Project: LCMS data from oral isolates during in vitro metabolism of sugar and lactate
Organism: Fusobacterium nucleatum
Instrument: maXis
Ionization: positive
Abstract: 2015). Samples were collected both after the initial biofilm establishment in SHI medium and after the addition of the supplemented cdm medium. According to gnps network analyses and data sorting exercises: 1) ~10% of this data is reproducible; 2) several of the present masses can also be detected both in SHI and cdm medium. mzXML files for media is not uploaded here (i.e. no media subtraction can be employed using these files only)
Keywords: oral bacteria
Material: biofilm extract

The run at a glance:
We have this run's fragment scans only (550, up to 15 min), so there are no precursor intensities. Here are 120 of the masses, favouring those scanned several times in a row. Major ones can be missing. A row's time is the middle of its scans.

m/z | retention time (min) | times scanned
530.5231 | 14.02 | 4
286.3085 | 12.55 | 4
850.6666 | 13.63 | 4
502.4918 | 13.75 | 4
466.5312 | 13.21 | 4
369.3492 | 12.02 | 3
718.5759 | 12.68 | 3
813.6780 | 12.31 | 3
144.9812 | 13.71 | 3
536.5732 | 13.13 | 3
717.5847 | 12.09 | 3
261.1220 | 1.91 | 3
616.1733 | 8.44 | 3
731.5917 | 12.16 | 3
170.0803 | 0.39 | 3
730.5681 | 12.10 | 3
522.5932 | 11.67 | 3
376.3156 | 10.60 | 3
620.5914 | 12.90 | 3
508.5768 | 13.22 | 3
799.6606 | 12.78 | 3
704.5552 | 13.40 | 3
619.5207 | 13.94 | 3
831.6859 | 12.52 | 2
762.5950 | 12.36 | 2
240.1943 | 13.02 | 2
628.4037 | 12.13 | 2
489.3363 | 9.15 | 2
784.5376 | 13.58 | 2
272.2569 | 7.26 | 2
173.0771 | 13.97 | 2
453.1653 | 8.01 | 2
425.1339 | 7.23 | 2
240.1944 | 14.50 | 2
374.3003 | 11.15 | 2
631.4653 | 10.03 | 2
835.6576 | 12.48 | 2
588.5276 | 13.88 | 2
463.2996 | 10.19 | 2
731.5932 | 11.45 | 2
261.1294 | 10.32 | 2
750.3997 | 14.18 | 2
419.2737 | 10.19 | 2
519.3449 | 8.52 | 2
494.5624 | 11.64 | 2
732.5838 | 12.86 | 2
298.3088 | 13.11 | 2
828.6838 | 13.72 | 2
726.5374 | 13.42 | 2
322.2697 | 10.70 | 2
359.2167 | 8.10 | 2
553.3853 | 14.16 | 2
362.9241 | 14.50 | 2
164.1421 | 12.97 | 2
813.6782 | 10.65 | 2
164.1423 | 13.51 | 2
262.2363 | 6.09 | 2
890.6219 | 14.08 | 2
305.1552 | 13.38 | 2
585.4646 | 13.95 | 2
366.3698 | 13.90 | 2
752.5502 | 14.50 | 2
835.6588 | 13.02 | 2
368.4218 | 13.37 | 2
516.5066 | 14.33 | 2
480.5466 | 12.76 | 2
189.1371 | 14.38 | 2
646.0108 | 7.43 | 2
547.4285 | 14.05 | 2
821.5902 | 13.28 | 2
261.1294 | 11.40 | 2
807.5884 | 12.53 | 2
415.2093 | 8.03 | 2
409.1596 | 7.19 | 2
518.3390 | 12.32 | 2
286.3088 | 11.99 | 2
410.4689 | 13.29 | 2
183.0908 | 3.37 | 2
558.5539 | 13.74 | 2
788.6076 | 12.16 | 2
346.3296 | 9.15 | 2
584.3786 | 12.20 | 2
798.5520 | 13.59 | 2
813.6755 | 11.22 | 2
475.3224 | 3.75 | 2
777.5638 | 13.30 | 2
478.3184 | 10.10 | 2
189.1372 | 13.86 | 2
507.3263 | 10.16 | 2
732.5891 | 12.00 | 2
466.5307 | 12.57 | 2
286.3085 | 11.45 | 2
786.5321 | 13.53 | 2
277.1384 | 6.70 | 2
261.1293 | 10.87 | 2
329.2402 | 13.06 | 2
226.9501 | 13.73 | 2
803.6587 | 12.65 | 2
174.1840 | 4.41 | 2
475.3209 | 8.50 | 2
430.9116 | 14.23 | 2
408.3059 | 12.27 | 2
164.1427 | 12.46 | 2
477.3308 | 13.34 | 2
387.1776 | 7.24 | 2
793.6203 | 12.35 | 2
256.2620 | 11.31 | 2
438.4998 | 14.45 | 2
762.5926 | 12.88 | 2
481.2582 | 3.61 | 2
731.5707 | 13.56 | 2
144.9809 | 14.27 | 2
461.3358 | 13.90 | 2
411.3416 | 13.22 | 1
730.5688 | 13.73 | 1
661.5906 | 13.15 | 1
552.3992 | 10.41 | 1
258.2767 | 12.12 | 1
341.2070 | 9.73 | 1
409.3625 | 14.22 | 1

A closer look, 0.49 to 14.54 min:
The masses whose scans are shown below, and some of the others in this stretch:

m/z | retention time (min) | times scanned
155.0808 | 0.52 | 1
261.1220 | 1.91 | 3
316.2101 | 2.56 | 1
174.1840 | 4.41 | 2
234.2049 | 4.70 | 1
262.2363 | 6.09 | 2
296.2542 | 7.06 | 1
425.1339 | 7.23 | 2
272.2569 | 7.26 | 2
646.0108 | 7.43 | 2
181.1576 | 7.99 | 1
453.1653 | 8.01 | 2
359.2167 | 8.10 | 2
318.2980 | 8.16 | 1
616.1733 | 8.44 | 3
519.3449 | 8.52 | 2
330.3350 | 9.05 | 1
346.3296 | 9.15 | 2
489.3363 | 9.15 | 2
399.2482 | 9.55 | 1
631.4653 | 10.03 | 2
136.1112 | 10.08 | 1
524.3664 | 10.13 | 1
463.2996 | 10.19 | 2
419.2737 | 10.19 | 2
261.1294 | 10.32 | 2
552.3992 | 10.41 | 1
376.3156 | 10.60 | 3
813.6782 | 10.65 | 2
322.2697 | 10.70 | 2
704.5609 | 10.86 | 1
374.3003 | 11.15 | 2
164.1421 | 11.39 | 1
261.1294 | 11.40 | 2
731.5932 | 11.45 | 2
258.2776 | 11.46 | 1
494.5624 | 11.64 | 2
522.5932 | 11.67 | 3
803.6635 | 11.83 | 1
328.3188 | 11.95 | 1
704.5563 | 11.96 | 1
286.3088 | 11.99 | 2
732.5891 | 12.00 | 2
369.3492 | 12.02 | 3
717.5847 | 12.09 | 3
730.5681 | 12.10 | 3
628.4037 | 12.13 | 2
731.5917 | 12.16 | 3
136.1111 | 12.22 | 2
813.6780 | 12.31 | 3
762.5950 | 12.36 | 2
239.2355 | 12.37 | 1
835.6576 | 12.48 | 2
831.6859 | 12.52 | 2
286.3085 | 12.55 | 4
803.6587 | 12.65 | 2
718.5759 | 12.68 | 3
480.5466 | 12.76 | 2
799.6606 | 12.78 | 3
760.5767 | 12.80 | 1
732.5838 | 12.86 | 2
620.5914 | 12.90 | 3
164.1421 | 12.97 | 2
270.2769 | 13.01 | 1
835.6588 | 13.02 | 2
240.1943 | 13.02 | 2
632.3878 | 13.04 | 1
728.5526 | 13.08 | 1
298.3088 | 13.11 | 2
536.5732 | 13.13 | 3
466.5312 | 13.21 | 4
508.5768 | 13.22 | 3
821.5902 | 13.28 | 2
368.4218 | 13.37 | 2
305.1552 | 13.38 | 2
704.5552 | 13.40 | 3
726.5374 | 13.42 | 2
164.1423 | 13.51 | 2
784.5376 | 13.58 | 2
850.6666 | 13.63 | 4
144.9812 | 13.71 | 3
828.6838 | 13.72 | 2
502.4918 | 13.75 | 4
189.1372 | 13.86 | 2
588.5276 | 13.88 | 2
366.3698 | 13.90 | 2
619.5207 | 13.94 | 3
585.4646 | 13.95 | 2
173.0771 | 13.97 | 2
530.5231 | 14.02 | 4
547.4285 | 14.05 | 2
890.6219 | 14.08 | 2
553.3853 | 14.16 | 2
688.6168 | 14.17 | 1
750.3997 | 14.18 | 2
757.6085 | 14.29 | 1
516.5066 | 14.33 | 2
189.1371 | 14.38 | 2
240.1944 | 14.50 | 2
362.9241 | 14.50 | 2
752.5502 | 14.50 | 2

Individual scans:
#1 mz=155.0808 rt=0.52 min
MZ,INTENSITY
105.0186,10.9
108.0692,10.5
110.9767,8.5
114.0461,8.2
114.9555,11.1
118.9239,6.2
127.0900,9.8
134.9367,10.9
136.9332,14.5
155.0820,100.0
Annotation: Ion formula probably C7H11N2O2+. A better scan would help confirm this.

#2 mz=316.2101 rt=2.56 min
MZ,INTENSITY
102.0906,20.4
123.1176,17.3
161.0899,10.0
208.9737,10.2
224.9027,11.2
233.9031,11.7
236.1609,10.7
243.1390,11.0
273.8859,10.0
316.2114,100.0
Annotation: Ion formula probably C16H30NO5+. The call may need more than this one scan.

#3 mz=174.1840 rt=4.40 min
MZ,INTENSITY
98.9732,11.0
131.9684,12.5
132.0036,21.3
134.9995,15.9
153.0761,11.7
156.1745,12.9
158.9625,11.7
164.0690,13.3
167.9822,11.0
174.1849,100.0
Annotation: Ion formula probably C10H24NO+. A better scan would help confirm this.

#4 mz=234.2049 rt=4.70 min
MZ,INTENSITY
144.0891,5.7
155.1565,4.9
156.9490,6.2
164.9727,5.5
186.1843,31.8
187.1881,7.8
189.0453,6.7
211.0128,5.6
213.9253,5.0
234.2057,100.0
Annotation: No confident formula. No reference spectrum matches.

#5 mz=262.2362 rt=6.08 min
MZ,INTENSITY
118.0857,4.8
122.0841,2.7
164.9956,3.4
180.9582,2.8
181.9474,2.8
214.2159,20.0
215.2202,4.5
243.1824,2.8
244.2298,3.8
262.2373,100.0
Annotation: Ion formula probably C14H32NO3+. A better scan would help confirm this.

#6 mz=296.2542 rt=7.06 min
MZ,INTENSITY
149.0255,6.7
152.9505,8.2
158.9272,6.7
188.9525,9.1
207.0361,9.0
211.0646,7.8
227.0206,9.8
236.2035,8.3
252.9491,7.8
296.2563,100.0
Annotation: Ion formula probably C16H35NNaO2+. This ion alone may not settle the call.

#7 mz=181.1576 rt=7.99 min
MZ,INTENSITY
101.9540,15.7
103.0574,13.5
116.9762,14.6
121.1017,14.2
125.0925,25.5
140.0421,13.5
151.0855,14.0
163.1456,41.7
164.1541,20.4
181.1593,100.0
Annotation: Composition C12H21O+; not identified further. A better scan would help confirm this.

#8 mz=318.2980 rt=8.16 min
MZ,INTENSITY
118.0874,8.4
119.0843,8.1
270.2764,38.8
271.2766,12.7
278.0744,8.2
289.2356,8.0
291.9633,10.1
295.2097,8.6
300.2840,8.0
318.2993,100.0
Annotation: Ion formula probably C18H40NO3+. A better scan would help confirm this.

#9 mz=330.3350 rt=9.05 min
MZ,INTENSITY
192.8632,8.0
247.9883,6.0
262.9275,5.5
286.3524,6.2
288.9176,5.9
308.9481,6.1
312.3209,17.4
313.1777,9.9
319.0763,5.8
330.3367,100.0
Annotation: Ion formula probably C20H44NO2+. A better scan would help confirm this.

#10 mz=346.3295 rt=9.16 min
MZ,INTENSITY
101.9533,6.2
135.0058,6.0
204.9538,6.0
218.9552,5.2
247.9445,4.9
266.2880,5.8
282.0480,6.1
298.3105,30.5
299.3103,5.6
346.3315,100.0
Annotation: Ion formula probably C20H44NO3+. A better scan would help confirm this.

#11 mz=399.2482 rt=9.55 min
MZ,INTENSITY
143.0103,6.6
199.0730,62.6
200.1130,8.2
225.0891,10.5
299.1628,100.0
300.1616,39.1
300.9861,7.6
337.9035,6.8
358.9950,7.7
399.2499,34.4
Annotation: [M+H]+ of C18H39O7P, probably Tri(butoxyethyl)phosphate, CCCCOCCOP(=O)(OCCOCCCC)OCCOCCCC. A better scan would help confirm this.
Assigned peaks:
  143.0103 C2H8O5P+
  225.0891 C8H18O5P+
  299.1628 C12H28O6P+ from *OP(=O)(OCCOCCCC)OCCOCCCC
  399.2499 C18H40O7P+ (precursor)
Possible structures for C18H39O7P [M+H]+ (probability):
  Tri(butoxyethyl)phosphate, CCCCOCCOP(=O)(OCCOCCCC)OCCOCCCC, p=84%
  tris[2-(2-methylpropoxy)ethyl] phosphate, CC(C)COCCOP(=O)(OCCOCC(C)C)OCCOCC(C)C, p=3%
  other, p=13%

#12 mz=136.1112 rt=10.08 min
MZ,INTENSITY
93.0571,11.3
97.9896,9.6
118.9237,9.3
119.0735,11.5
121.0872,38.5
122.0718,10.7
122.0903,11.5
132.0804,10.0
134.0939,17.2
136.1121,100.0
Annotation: Composition C9H14N+; not identified further. A better scan would help confirm this.

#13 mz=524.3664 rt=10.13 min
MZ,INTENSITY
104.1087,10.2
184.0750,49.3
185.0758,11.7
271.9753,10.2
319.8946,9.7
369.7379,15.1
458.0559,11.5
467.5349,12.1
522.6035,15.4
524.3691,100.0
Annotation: Composition C26H55NO7P+; not identified further. A better scan would help confirm this.

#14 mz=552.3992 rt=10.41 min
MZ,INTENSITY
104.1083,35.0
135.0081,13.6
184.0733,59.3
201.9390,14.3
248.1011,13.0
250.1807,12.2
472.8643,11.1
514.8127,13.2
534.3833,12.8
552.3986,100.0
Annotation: Composition C28H59NO7P+; not identified further. A better scan would help confirm this.

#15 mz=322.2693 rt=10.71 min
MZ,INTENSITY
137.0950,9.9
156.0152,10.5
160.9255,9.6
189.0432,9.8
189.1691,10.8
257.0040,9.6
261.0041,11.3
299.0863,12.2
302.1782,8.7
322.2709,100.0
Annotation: Composition C18H37NNaO2+; not identified further. This ion alone may not settle the call.

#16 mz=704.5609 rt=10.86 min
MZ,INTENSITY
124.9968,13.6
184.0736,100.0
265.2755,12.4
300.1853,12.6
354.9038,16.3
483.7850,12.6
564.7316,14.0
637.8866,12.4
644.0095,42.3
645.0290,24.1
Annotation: Ion formula probably C39H79NO7P+. Much of the strong signal is not assigned to this ion.

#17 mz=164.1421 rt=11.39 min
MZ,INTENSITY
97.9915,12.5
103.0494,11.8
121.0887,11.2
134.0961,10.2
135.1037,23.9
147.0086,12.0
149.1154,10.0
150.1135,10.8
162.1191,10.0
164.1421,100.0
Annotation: Ion formula probably C11H18N+. A better scan would help confirm this.

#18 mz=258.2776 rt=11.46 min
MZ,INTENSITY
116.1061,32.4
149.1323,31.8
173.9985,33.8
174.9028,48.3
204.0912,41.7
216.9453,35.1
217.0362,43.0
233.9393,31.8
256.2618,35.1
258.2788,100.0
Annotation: Ion formula probably C16H36NO+. A better scan would help confirm this. Much of the strong signal is not assigned to this ion.

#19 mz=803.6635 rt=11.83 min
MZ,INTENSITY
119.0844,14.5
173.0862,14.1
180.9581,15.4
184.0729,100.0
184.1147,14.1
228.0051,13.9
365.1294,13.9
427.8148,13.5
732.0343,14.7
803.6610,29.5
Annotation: Ion formula probably C45H92N2O7P+. A better scan would help confirm this.

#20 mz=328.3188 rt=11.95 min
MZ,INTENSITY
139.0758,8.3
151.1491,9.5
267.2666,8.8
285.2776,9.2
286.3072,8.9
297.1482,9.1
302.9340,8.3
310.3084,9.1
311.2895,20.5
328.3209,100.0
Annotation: Composition C20H42NO2+; not identified further. A better scan would help confirm this.

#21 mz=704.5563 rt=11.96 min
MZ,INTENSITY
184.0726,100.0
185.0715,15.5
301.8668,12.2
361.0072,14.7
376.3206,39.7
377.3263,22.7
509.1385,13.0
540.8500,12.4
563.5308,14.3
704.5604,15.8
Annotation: Ion formula probably C39H79NO7P+. A better scan would help confirm this.
Assigned peaks:
  184.0726 C5H15NO4P+
  376.3206 C24H42NO2+
  704.5604 C39H79NO7P+ (precursor)

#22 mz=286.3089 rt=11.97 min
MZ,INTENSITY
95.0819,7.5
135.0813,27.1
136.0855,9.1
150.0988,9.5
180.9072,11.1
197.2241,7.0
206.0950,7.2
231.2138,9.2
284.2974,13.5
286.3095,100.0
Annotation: Ion formula probably C18H40NO+. A better scan would help confirm this.

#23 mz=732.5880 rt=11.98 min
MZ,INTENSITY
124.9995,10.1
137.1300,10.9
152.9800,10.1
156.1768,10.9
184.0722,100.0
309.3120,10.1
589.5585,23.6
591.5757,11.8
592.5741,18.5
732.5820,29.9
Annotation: No confident formula. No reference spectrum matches.

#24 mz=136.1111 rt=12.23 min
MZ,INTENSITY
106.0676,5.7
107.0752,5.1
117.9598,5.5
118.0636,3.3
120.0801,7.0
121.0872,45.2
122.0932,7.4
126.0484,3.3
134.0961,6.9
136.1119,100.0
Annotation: Composition C9H14N+; not identified further. A better scan would help confirm this.
Assigned peaks:
  120.0801 C8H10N+
  136.1119 C9H14N+ (precursor)

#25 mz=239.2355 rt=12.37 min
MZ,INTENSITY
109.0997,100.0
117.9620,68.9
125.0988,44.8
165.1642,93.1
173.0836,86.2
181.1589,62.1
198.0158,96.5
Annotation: Ion formula probably C16H31O+. A better scan would help confirm this.

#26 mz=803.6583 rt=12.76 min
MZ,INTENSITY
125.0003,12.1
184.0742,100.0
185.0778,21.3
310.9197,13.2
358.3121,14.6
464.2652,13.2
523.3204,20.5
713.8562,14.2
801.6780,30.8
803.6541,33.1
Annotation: Ion formula probably C45H92N2O7P+. A better scan would help confirm this.

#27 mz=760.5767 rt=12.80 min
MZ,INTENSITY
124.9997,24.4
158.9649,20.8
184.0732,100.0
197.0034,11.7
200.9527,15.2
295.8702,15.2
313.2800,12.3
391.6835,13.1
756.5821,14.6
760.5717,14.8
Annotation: Likely the lipid PC 34:2 (C42H80NO8P, [M+H]+). The selected precursor is its M+2 isotope peak.

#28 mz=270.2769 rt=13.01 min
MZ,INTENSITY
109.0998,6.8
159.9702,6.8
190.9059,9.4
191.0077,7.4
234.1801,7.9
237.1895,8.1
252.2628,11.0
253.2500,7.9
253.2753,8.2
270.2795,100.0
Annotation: Ion formula probably C17H36NO+. A better scan would help confirm this.

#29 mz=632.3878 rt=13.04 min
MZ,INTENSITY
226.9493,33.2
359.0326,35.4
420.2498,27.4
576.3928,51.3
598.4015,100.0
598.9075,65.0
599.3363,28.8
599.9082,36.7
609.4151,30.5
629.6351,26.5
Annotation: Neutral losses: H2S to 598.4015. No confident formula. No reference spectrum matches.

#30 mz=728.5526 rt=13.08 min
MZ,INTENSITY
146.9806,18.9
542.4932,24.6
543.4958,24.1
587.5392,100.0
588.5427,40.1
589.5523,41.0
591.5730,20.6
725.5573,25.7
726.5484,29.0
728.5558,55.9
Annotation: Ion formula probably C41H79NO7P+. A better scan would help confirm this.

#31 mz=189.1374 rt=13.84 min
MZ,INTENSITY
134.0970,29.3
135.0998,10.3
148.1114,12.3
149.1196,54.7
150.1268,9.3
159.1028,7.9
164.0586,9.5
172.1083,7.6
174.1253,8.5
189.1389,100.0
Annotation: Composition C12H17N2+; not identified further. A better scan would help confirm this.
Assigned peaks:
  134.0970 C9H12N+
  148.1114 C10H14N+
  150.1268 C10H16N+
  189.1389 C12H17N2+ (precursor)

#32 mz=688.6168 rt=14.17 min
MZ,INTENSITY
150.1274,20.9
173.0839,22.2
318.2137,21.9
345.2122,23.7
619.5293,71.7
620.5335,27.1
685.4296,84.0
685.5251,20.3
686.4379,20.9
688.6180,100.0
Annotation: No confident formula. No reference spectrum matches.

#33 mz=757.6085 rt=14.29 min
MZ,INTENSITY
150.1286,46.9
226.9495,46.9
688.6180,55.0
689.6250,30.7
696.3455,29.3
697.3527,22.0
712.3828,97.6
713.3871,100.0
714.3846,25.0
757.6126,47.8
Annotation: Small ions: 150.1286 C10H16N+. No confident formula. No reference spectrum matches.

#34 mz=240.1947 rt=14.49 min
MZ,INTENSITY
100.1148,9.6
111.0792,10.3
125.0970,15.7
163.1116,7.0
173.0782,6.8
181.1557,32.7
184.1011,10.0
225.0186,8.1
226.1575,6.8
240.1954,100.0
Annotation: Ion formula probably C14H26NO2+. A better scan would help confirm this.

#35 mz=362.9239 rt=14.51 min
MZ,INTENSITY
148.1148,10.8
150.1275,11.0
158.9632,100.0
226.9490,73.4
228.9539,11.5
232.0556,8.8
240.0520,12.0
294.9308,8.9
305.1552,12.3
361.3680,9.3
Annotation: Likely salt cluster ion.

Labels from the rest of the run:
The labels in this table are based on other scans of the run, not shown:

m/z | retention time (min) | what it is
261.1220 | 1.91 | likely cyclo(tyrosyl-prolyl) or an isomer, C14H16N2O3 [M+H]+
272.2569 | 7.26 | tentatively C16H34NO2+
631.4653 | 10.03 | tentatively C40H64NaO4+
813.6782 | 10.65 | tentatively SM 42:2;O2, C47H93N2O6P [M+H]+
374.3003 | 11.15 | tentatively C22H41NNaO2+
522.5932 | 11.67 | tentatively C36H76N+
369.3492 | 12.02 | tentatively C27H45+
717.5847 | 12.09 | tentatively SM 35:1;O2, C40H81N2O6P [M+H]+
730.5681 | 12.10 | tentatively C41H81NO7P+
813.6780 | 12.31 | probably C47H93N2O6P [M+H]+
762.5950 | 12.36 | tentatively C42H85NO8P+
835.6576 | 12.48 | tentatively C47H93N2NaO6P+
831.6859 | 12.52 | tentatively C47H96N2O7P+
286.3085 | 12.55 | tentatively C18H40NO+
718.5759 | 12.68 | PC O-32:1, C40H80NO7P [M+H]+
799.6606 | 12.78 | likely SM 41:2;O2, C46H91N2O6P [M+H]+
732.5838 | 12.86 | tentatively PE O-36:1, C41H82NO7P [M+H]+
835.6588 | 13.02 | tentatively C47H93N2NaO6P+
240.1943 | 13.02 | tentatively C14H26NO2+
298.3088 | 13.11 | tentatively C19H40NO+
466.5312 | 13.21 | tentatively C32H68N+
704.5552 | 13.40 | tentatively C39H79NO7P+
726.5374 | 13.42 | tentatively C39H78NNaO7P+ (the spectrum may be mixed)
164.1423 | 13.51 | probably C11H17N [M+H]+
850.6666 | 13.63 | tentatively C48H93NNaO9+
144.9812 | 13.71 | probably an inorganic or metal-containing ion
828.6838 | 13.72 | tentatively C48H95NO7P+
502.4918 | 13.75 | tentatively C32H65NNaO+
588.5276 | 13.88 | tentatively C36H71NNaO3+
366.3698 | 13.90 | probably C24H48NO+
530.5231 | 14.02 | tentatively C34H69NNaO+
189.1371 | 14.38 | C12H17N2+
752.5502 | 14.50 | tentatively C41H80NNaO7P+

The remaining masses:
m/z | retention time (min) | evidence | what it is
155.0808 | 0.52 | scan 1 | tentatively C7H11N2O2+
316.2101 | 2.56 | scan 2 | tentatively C16H30NO5+
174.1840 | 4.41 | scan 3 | tentatively C10H24NO+
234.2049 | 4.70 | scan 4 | unlabelled
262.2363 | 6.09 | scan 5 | tentatively C14H32NO3+
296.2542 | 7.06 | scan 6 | tentatively C16H35NNaO2+
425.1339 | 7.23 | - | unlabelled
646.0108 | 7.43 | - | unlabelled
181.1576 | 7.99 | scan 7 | probably C12H21O+
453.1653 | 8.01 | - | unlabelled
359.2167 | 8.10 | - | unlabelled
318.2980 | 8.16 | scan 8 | tentatively C18H40NO3+
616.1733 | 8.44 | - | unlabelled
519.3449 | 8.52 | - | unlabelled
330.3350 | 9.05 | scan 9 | tentatively C20H44NO2+
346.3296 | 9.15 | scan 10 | tentatively C20H44NO3+
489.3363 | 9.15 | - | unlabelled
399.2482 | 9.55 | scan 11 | likely Tri(butoxyethyl)phosphate, C18H39O7P [M+H]+, usually a lab contaminant
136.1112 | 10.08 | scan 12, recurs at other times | probably C9H14N+ (perhaps background, or a peak's tail)
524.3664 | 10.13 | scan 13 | probably C26H55NO7P+
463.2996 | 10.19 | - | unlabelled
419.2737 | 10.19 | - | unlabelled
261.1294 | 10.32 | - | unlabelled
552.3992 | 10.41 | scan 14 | probably C28H59NO7P+
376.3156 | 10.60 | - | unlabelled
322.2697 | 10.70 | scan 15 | probably C18H37NNaO2+
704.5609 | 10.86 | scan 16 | tentatively C39H79NO7P+ (the spectrum may be mixed)
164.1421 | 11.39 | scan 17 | tentatively C11H18N+
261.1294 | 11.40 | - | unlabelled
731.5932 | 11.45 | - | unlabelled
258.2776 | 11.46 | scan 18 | tentatively C16H36NO+ (the spectrum may be mixed)
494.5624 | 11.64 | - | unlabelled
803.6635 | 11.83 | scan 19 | tentatively C45H92N2O7P+
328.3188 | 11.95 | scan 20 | probably C20H42NO2+
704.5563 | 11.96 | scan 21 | tentatively C39H79NO7P+
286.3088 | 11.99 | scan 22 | tentatively C18H40NO+
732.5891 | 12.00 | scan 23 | unlabelled
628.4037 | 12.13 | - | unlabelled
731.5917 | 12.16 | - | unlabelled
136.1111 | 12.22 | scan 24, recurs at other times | probably C9H14N+ (perhaps background, or a peak's tail)
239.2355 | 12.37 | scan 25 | tentatively C16H31O+
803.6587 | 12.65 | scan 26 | tentatively C45H92N2O7P+
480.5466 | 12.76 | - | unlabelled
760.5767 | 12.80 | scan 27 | perhaps an isotope peak of C42H81NO8P+
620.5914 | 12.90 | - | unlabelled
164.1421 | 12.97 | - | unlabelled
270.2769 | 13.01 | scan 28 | tentatively C17H36NO+
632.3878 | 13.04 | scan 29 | unlabelled
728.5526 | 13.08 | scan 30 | tentatively C41H79NO7P+
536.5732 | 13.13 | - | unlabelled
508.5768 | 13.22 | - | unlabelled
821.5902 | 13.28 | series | likely a PEG-type polymer or detergent, one of a series with steps of C2H4O
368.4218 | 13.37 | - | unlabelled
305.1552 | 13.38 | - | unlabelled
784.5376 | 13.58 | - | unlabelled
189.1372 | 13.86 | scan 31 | probably C12H17N2+
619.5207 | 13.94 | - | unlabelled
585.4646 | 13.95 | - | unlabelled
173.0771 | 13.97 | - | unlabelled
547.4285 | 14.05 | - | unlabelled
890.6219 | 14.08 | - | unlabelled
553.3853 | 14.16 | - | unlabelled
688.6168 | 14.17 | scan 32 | unlabelled
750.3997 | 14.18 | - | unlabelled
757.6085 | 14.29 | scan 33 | unlabelled
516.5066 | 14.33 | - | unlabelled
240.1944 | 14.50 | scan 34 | tentatively C14H26NO2+
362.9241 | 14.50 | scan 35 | probably a salt cluster ion